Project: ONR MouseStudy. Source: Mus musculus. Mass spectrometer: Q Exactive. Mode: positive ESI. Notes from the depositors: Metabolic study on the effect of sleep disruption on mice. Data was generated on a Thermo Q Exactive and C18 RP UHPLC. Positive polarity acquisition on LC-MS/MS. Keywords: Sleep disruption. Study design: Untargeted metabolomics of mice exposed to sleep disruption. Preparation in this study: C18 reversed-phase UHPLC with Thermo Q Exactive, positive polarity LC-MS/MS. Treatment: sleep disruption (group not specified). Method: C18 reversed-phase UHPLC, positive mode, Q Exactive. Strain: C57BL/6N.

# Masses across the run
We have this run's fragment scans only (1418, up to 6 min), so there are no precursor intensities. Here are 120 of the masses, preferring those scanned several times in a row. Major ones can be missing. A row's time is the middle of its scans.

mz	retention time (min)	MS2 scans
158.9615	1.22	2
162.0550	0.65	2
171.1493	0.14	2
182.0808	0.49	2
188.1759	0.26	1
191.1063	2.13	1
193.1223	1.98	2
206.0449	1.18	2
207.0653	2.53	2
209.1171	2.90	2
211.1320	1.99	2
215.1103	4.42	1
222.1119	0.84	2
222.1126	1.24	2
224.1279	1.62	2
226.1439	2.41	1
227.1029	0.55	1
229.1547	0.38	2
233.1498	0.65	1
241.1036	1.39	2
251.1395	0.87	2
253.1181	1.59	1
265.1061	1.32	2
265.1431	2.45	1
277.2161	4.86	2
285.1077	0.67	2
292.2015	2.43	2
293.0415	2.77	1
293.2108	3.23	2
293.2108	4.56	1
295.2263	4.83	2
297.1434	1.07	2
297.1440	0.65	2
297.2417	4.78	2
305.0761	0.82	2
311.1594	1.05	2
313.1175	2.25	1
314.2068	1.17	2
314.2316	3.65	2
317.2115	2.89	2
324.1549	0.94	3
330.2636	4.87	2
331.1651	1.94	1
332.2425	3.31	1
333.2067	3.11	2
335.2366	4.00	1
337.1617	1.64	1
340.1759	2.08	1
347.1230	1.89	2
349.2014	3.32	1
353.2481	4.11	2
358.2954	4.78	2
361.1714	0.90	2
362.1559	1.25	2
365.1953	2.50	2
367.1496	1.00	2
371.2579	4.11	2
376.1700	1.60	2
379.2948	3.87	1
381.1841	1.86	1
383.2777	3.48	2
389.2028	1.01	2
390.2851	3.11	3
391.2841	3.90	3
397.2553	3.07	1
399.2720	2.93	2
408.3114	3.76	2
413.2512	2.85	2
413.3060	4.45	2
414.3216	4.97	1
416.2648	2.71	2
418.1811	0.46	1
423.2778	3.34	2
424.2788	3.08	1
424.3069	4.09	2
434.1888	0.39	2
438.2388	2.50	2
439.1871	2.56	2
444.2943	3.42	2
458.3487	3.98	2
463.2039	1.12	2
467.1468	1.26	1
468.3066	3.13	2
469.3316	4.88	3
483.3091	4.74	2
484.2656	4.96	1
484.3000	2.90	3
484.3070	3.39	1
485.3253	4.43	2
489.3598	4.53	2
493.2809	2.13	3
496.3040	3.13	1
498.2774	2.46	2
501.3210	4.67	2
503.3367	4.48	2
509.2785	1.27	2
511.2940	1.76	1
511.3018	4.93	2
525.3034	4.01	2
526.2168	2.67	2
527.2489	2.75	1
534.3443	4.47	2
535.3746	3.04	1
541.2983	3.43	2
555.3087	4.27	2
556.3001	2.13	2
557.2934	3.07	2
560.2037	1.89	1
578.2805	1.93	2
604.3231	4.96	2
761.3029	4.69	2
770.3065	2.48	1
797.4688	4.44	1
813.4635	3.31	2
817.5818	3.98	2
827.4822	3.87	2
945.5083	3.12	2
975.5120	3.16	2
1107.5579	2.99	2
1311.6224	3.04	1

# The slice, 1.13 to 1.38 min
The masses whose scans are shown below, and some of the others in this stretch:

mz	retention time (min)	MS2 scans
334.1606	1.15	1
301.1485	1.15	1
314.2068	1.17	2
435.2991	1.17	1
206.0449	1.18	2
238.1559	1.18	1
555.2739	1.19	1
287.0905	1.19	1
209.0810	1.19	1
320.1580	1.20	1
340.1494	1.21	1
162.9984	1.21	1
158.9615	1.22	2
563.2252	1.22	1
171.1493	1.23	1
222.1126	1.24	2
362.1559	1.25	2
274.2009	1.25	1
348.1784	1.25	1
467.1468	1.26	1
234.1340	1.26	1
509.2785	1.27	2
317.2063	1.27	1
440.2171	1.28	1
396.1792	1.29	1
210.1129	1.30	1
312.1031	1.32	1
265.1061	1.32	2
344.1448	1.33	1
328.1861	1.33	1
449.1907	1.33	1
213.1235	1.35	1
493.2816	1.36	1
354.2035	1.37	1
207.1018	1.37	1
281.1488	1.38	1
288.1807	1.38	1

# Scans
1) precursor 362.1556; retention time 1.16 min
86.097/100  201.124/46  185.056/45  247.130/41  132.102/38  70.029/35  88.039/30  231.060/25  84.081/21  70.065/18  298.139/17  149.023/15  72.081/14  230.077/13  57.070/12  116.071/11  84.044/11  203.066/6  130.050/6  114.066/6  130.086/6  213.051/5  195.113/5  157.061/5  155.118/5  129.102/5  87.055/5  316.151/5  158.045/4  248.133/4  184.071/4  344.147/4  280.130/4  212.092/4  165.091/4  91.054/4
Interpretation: Ion C14H24N3O8+, likely [M+H]+ of C14H23N3O8; structure open. A better scan would help confirm this. (p = 0.90).
Ranked candidates for C14H23N3O8 [M+H]+: Asp-Asp-Leu, CC(C)CC(NC(=O)C(CC(=O)O)NC(=O)C(N)CC(=O)O)C(=O)O (9%) | Asp-Asp-Ile, CCC(C)C(NC(=O)C(CC(=O)O)NC(=O)C(N)CC(=O)O)C(=O)O (9%) | none of these (82%)
Assigned peaks: m/z 57.070 C4H9+ | m/z 70.029 C3H4NO+ | m/z 70.065 C4H8N+ | m/z 72.081 C4H10N+ | m/z 84.044 C4H6NO+ | m/z 84.081 C5H10N+ | m/z 86.097 C5H12N+ | m/z 87.055 C3H7N2O+ | m/z 88.039 C3H6NO2+ | m/z 114.066 C4H8N3O+ | m/z 116.071 C5H10NO2+ | m/z 129.102 C6H13N2O+ | m/z 130.050 C5H8NO3+ | m/z 130.086 C6H12NO2+ | m/z 132.102 C6H14NO2+ | m/z 149.023 C8H5O3+ | m/z 155.118 C8H15N2O+ | m/z 157.061 C6H9N2O3+ | m/z 158.045 C6H8NO4+ | m/z 184.071 C7H10N3O3+ | m/z 185.056 C7H9N2O4+ | m/z 195.113 C10H15N2O2+ | m/z 201.124 C9H17N2O3+ | m/z 203.066 C7H11N2O5+ | m/z 213.051 C8H9N2O5+ | m/z 230.077 C8H12N3O5+ | m/z 231.060 C8H11N2O6+ | m/z 247.130 C10H19N2O5+ | m/z 298.139 C13H20N3O5+ loss of CH2O2 + H2O | m/z 316.151 C13H22N3O6+ loss of CH2O2 | m/z 344.147 C14H22N3O7+ loss of H2O

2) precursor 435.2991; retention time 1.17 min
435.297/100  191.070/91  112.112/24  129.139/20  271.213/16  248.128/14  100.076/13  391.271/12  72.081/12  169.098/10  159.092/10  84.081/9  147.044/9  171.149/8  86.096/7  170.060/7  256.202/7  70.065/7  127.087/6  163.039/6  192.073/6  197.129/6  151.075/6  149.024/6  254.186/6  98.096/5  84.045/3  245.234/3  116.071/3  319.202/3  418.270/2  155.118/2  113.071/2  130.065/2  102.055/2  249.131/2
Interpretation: Best ion formula, uncertain: C23H39N4O4+. (p = 0.74).
Assigned peaks: m/z 70.065 C4H8N+ | m/z 72.081 C4H10N+ | m/z 84.081 C5H10N+ | m/z 86.096 C5H12N+ | m/z 98.096 C6H12N+ | m/z 100.076 C5H10NO+ | m/z 112.112 C7H14N+ | m/z 127.087 C6H11N2O+ | m/z 129.139 C7H17N2+ | m/z 147.044 C9H7O2+ | m/z 149.024 C8H5O3+ | m/z 151.075 C9H11O2+ | m/z 159.092 C10H11N2+ | m/z 163.039 C9H7O3+ | m/z 169.098 C8H13N2O2+ | m/z 170.060 C11H8NO+ | m/z 171.149 C9H19N2O+ | m/z 191.070 C11H11O3+ | m/z 197.129 C10H17N2O2+ | m/z 248.128 C14H18NO3+ | m/z 254.186 C13H24N3O2+ | m/z 256.202 C13H26N3O2+ | m/z 271.213 C13H27N4O2+ | m/z 391.271 C21H35N4O3+ loss of C2H4O | m/z 435.297 C23H39N4O4+ (precursor)

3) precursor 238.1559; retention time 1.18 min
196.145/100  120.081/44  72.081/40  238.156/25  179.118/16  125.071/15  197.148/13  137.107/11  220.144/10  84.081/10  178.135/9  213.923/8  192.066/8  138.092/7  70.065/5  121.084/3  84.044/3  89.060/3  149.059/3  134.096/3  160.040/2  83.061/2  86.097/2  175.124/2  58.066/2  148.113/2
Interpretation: Ion C12H20N3O2+, likely [M+H]+ of C12H19N3O2; structure open. (p = 0.79).
Assigned peaks: m/z 70.065 C4H8N+ | m/z 72.081 C4H10N+ | m/z 84.081 C5H10N+ | m/z 120.081 C8H10N+ | m/z 125.071 C6H9N2O+ | m/z 137.107 C8H13N2+ | m/z 138.092 C8H12NO+ | m/z 178.135 C10H16N3+ loss of C2H4O2 | m/z 179.118 C10H15N2O+ loss of C2H5NO | m/z 196.145 C10H18N3O+ loss of C2H2O | m/z 220.144 C12H18N3O+ loss of H2O | m/z 238.156 C12H20N3O2+ (precursor)

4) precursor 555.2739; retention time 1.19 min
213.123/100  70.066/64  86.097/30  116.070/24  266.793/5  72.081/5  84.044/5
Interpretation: Best ion formula, uncertain: C24H39N6O9+. (p = 0.89).
Assigned peaks: m/z 70.066 C4H8N+ | m/z 72.081 C4H10N+ | m/z 84.044 C4H6NO+ | m/z 86.097 C5H12N+ | m/z 116.070 C5H10NO2+ | m/z 213.123 C10H17N2O3+

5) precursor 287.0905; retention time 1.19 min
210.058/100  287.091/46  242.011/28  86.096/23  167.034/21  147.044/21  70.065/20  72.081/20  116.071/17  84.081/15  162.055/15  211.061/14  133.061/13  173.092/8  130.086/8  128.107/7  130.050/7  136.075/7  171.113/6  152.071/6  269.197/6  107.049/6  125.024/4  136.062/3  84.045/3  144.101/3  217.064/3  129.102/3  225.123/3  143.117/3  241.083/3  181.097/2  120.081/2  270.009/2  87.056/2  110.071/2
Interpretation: Low-mass fragments fit 173.092 C7H13N2O3+, 130.050 C5H8NO3+, 116.071 C5H10NO2+, 86.096 C5H12N+, 84.081 C5H10N+, 72.081 C4H10N+, 70.065 C4H8N+. Often a marker: 86.096 (leucine or isoleucine immonium), 84.081 (lysine or pipecolate immonium), 70.065 (proline immonium); isomers are possible. Formula: undetermined. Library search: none.

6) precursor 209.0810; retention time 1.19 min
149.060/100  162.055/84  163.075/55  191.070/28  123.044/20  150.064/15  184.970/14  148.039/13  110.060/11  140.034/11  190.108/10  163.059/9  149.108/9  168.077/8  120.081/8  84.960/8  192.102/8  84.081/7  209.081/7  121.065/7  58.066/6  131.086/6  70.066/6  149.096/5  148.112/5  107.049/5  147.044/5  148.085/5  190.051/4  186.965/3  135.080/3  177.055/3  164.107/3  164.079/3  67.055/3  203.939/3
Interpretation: Ion C11H13O4+, likely [M+H]+ of C11H12O4; structure open. (p = 0.72).
Ranked candidates for C11H12O4 [M+H]+: 5-(3,4-Dihydroxybenzyl)-4,5-dihydrofuran-2(3H)-one, O=C1CCC(Cc2ccc(O)c(O)c2)O1 (25%) | 5-(3',5'-dihydroxyphenyl)-gamma-valerolactone, O=C1CCC(Cc2cc(O)cc(O)c2)O1 (8%) | none of these (67%)
Assigned peaks: m/z 107.049 C7H7O+ | m/z 121.065 C8H9O+ loss of C3H4O3 | m/z 123.044 C7H7O2+ loss of C4H6O2 | m/z 131.086 C10H11+ loss of CH2O4 | m/z 147.044 C9H7O2+ loss of C2H6O2 | m/z 149.060 C9H9O2+ loss of C2H4O2 | m/z 163.075 C10H11O2+ loss of CH2O2 | m/z 191.070 C11H11O3+ loss of H2O | m/z 209.081 C11H13O4+ (precursor)

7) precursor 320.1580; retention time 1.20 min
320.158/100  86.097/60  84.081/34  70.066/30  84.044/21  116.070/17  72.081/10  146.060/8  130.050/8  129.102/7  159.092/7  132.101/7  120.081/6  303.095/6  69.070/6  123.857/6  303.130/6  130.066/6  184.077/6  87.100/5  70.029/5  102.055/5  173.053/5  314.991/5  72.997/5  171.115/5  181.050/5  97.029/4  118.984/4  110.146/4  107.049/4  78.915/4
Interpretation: Low-mass fragments fit 130.050 C5H8NO3+, 120.081 C8H10N+, 116.070 C5H10NO2+, 102.055 C4H8NO2+, 97.029 C5H5O2+, 86.097 C5H12N+, 84.081 C5H10N+, 84.044 C4H6NO+, 72.081 C4H10N+, 70.066 C4H8N+, 70.029 C3H4NO+, 69.070 C5H9+. Often a marker: 86.097 (leucine or isoleucine immonium), 84.081 (lysine or pipecolate immonium), 84.044 (glutamate or glutamine fragment); isomers are possible. Formula: undetermined. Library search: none.

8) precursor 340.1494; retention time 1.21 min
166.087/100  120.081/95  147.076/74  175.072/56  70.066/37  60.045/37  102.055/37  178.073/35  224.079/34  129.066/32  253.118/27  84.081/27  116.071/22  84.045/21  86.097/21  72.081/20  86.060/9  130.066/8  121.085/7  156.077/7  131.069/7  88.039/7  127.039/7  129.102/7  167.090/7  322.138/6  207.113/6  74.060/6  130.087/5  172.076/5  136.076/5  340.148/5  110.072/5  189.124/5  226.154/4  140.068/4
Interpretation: [M+H]+ of C15H21N3O6; a weak lead is Ser-Ser-Phe, NC(CO)C(=O)NC(CO)C(=O)NC(Cc1ccccc1)C(=O)O or something close to it. (p = 0.59).
Assigned peaks: m/z 60.045 C2H6NO+ | m/z 70.066 C4H8N+ | m/z 72.081 C4H10N+ | m/z 74.060 C3H8NO+ | m/z 84.045 C4H6NO+ | m/z 84.081 C5H10N+ | m/z 86.060 C4H8NO+ | m/z 86.097 C5H12N+ | m/z 88.039 C3H6NO2+ | m/z 102.055 C4H8NO2+ | m/z 110.072 C5H8N3+ | m/z 116.071 C5H10NO2+ | m/z 120.081 C8H10N+ | m/z 127.039 C6H7O3+ | m/z 129.066 C5H9N2O2+ | m/z 129.102 C6H13N2O+ | m/z 130.066 C9H8N+ | m/z 130.087 C6H12NO2+ | m/z 136.076 C8H10NO+ | m/z 147.076 C5H11N2O3+ | m/z 156.077 C6H10N3O2+ | m/z 166.087 C9H12NO2+ | m/z 172.076 C11H10NO+ | m/z 175.072 C6H11N2O4+ | m/z 178.073 C9H10N2O2+• | m/z 189.124 C8H17N2O3+ | m/z 207.113 C11H15N2O2+ | m/z 224.079 C10H12N2O4+• | m/z 226.154 C11H20N3O2+ | m/z 253.118 C12H17N2O4+ loss of C3H5NO2 | m/z 340.148 C15H22N3O6+ (precursor)

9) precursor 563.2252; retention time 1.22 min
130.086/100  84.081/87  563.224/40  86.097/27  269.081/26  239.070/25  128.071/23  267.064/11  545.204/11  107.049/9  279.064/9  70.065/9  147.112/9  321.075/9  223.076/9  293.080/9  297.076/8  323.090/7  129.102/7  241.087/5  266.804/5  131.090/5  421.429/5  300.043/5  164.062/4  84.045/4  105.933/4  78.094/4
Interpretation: Ion C27H35N2O11+, likely [M+H]+ of C27H34N2O11; structure open. (p = 0.71).
Assigned peaks: m/z 70.065 C4H8N+ | m/z 84.045 C4H6NO+ | m/z 84.081 C5H10N+ | m/z 86.097 C5H12N+ | m/z 107.049 C7H7O+ | m/z 128.071 C6H10NO2+ | m/z 129.102 C6H13N2O+ | m/z 130.086 C6H12NO2+ | m/z 147.112 C6H15N2O2+ | m/z 223.076 C15H11O2+ | m/z 239.070 C15H11O3+ | m/z 241.087 C15H13O3+ | m/z 267.064 C16H11O4+ | m/z 269.081 C16H13O4+ | m/z 279.064 C17H11O4+ | m/z 293.080 C18H13O4+ | m/z 297.076 C17H13O5+ | m/z 323.090 C19H15O5+ | m/z 563.224 C27H35N2O11+ (precursor)

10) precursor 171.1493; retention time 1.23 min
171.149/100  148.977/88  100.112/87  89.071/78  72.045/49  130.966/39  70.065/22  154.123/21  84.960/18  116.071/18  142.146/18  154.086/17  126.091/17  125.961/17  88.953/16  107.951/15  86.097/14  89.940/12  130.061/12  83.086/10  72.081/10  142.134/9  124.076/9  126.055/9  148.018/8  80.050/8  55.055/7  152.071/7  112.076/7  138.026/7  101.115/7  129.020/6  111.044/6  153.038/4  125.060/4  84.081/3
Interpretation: Ion C9H19N2O+, likely [M+H]+ of C9H18N2O; structure open. (p = 0.87).
Ranked candidates for C9H18N2O [M+H]+: 3-Cyclohexyl-1,1-dimethylurea, CN(C)C(=O)NC1CCCCC1 (12%) | 1-Cyclohexyl-3-ethylurea, CCNC(=O)NC1CCCCC1 (3%) | none of these (85%)
Assigned peaks: m/z 55.055 C4H7+ | m/z 70.065 C4H8N+ | m/z 72.045 C3H6NO+ loss of C6H13N | m/z 72.081 C4H10N+ loss of C5H9NO | m/z 80.050 C5H6N+ | m/z 83.086 C6H11+ loss of C3H8N2O | m/z 86.097 C5H12N+ loss of C4H7NO | m/z 89.071 C3H9N2O+ loss of C6H10 | m/z 100.112 C6H14N+ loss of C3H5NO | m/z 112.076 C6H10NO+ loss of C3H9N | m/z 126.091 C7H12NO+ loss of C2H7N | m/z 154.123 C9H16NO+ loss of NH3 | m/z 171.149 C9H19N2O+ (precursor)

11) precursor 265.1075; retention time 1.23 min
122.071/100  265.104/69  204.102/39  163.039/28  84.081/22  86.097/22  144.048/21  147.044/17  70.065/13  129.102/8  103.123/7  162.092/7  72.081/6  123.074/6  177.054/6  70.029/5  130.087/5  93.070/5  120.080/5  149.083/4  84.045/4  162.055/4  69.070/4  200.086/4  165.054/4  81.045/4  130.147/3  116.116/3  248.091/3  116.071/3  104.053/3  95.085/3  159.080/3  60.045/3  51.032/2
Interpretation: Low-mass fragments fit 130.087 C6H12NO2+, 103.123 C5H15N2+, 86.097 C5H12N+, 84.081 C5H10N+, 72.081 C4H10N+, 70.065 C4H8N+, 70.029 C3H4NO+. Often a marker: 86.097 (leucine or isoleucine immonium), 84.081 (lysine or pipecolate immonium); isomers are possible. Formula: undetermined. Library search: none.

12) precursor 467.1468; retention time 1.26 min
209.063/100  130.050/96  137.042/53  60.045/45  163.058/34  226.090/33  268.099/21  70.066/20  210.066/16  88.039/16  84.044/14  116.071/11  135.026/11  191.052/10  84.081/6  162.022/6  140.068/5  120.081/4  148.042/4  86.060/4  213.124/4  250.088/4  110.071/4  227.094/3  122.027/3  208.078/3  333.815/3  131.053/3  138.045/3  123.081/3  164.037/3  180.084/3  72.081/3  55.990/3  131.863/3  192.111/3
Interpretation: Low-mass fragments fit 130.050 C5H8NO3+, 116.071 C5H10NO2+, 88.039 C3H6NO2+, 84.081 C5H10N+, 84.044 C4H6NO+, 70.066 C4H8N+, 60.045 C2H6NO+. Often a marker: 70.066 (proline immonium); isomers are possible. Candidate ion formulas, none certain: C21H27N2O8S+, score 0.09. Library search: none.

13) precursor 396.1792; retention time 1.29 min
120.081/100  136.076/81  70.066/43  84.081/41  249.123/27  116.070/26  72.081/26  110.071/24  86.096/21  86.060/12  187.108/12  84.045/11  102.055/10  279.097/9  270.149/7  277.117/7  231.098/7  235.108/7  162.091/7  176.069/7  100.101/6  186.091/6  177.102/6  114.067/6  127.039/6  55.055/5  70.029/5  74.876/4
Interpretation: Ion C18H26N3O7+, likely [M+H]+ of C18H25N3O7; structure open. (p = 0.94).
Assigned peaks: m/z 55.055 C4H7+ | m/z 70.029 C3H4NO+ | m/z 70.066 C4H8N+ | m/z 72.081 C4H10N+ | m/z 84.045 C4H6NO+ | m/z 84.081 C5H10N+ | m/z 86.060 C4H8NO+ | m/z 86.096 C5H12N+ | m/z 102.055 C4H8NO2+ | m/z 110.071 C5H8N3+ | m/z 114.067 C4H8N3O+ | m/z 116.070 C5H10NO2+ | m/z 120.081 C8H10N+ | m/z 127.039 C6H7O3+ | m/z 136.076 C8H10NO+ | m/z 162.091 C10H12NO+ | m/z 177.102 C10H13N2O+ | m/z 186.091 C12H12NO+ | m/z 187.108 C8H15N2O3+ | m/z 231.098 C9H15N2O5+ | m/z 235.108 C12H15N2O3+ | m/z 249.123 C13H17N2O3+ | m/z 270.149 C17H20NO2+ | m/z 277.117 C14H17N2O4+ | m/z 279.097 C13H15N2O5+

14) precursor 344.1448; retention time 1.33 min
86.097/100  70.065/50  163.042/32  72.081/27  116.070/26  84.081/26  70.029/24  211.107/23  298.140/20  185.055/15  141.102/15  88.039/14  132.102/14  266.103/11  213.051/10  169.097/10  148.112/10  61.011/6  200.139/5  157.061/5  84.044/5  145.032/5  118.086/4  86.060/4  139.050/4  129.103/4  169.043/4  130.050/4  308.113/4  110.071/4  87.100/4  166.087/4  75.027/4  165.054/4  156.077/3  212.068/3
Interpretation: Comes out with scan 1, and together they fit one molecule, C14H23N3O8, as [M+H]+ there and [M+H-H2O]+ here. The ion is then C14H22N3O7+.
Assigned peaks: m/z 70.029 C3H4NO+ | m/z 70.065 C4H8N+ | m/z 72.081 C4H10N+ | m/z 84.044 C4H6NO+ | m/z 84.081 C5H10N+ | m/z 86.060 C4H8NO+ | m/z 86.097 C5H12N+ | m/z 88.039 C3H6NO2+ | m/z 116.070 C5H10NO2+ | m/z 118.086 C5H12NO2+ | m/z 129.103 C6H13N2O+ | m/z 130.050 C5H8NO3+ | m/z 132.102 C6H14NO2+ | m/z 139.050 C6H7N2O2+ | m/z 141.102 C7H13N2O+ | m/z 148.112 C10H14N+ | m/z 157.061 C6H9N2O3+ | m/z 169.097 C8H13N2O2+ | m/z 185.055 C7H9N2O4+ | m/z 200.139 C9H18N3O2+ | m/z 211.107 C10H15N2O3+ | m/z 213.051 C8H9N2O5+ | m/z 266.103 C13H16NO5+ loss of CH6N2O2 | m/z 298.140 C13H20N3O5+ loss of CH2O2

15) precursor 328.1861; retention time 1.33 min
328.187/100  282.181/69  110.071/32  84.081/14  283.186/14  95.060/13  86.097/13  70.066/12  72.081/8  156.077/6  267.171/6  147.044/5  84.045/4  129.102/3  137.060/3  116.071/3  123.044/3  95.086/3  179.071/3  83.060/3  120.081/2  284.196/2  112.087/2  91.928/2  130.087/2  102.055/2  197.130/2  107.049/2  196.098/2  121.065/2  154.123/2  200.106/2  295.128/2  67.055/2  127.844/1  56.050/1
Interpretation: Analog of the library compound (CCCCCCCCC(=O)NC(Cc1c[nH]cn1)C(=O)O); mass difference +31.9898, +O2. That gives C15H25N3O5 ([M+H]+). The formula is firmer than the structure.
Assigned peaks: m/z 56.050 C3H6N+ | m/z 70.066 C4H8N+ | m/z 72.081 C4H10N+ | m/z 83.060 C4H7N2+ | m/z 84.045 C4H6NO+ | m/z 84.081 C5H10N+ | m/z 86.097 C5H12N+ | m/z 95.060 C5H7N2+ | m/z 102.055 C4H8NO2+ | m/z 107.049 C7H7O+ | m/z 110.071 C5H8N3+ | m/z 112.087 C5H10N3+ | m/z 116.071 C5H10NO2+ | m/z 120.081 C8H10N+ | m/z 129.102 C6H13N2O+ | m/z 156.077 C6H10N3O2+ | m/z 267.171 C14H23N2O3+ loss of CH3NO2 | m/z 282.181 C14H24N3O3+ loss of CH2O2 | m/z 284.196 C14H26N3O3+ loss of CO2 | m/z 328.187 C15H26N3O5+ (precursor)

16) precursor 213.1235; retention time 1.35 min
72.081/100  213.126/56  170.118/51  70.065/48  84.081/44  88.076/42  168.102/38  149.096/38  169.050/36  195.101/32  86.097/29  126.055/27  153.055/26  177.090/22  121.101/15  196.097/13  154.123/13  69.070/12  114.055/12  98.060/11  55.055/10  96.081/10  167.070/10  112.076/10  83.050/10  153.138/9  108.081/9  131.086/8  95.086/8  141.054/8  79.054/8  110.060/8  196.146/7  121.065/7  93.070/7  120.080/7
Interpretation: Losses from the precursor: NH3 to 196.097, HNCO to 170.118, CH3NO to 168.102, C5H7NO3 to 84.081. Candidate ion formulas, none certain: C10H17N2O3+, score 0.84. Top candidate: [M+H]+ of C10H16N2O3. If C10H17N2O3+: fragment formulas: 196.097 C10H14NO3+, 170.118 C9H16NO2+, 168.102 C9H14NO2+, 167.070 C9H11O3+, 154.123 C9H16NO+, 153.055 C8H9O3+, 141.054 C7H9O3+, 126.055 C6H8NO2+, 121.101 C9H13+, 121.065 C8H9O+, 120.080 C8H10N+, 114.055 C5H8NO2+, 112.076 C6H10NO+, 110.060 C6H8NO+, 108.081 C7H10N+, 98.060 C5H8NO+, 96.081 C6H10N+, 95.086 C7H11+, 93.070 C7H9+, 88.076 C4H10NO+, 86.097 C5H12N+, 84.081 C5H10N+, 83.050 C5H7O+, 79.054 C6H7+, 72.081 C4H10N+, 70.065 C4H8N+, 69.070 C5H9+, 55.055 C4H7+. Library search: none.

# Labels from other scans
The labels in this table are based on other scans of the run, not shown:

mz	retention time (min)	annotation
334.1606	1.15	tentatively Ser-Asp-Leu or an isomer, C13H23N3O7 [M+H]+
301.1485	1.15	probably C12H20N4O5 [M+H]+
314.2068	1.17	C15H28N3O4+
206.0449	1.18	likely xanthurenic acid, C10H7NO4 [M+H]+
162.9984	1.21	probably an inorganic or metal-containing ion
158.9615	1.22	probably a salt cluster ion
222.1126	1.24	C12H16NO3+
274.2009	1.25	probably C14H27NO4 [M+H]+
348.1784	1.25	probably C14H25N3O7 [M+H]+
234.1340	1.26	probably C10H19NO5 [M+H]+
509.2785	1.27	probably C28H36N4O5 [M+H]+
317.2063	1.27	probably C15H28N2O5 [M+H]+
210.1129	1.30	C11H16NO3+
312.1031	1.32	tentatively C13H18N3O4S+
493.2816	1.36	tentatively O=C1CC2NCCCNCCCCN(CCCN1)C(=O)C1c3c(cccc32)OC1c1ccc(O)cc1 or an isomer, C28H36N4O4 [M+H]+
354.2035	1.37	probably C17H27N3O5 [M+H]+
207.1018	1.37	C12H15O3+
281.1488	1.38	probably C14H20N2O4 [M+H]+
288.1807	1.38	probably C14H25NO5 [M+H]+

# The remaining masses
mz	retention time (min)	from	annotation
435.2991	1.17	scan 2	tentatively C23H39N4O4+
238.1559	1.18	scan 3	probably C12H19N3O2 [M+H]+
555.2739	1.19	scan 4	tentatively C24H39N6O9+
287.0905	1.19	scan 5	unknown
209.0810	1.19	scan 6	probably C11H12O4 [M+H]+
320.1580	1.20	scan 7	unknown
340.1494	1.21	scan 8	tentatively Ser-Ser-Phe or an isomer, C15H21N3O6 [M+H]+
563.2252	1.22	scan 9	probably C27H34N2O11 [M+H]+
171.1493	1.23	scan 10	probably C9H18N2O [M+H]+
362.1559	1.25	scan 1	probably C14H23N3O8 [M+H]+
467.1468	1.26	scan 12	unknown
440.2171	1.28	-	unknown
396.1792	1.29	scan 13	probably C18H25N3O7 [M+H]+
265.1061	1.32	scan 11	unknown
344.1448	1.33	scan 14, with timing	probably [M+H-H2O]+ of the molecule that gives 362.1559 (C14H23N3O8)
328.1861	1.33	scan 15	probably C15H25N3O5 [M+H]+
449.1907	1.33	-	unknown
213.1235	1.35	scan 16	unknown

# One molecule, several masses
- At 1.25 min, 2 masses probably come from one molecule, C14H23N3O8: 362.1559 [M+H]+ and 344.1448 [M+H-H2O]+.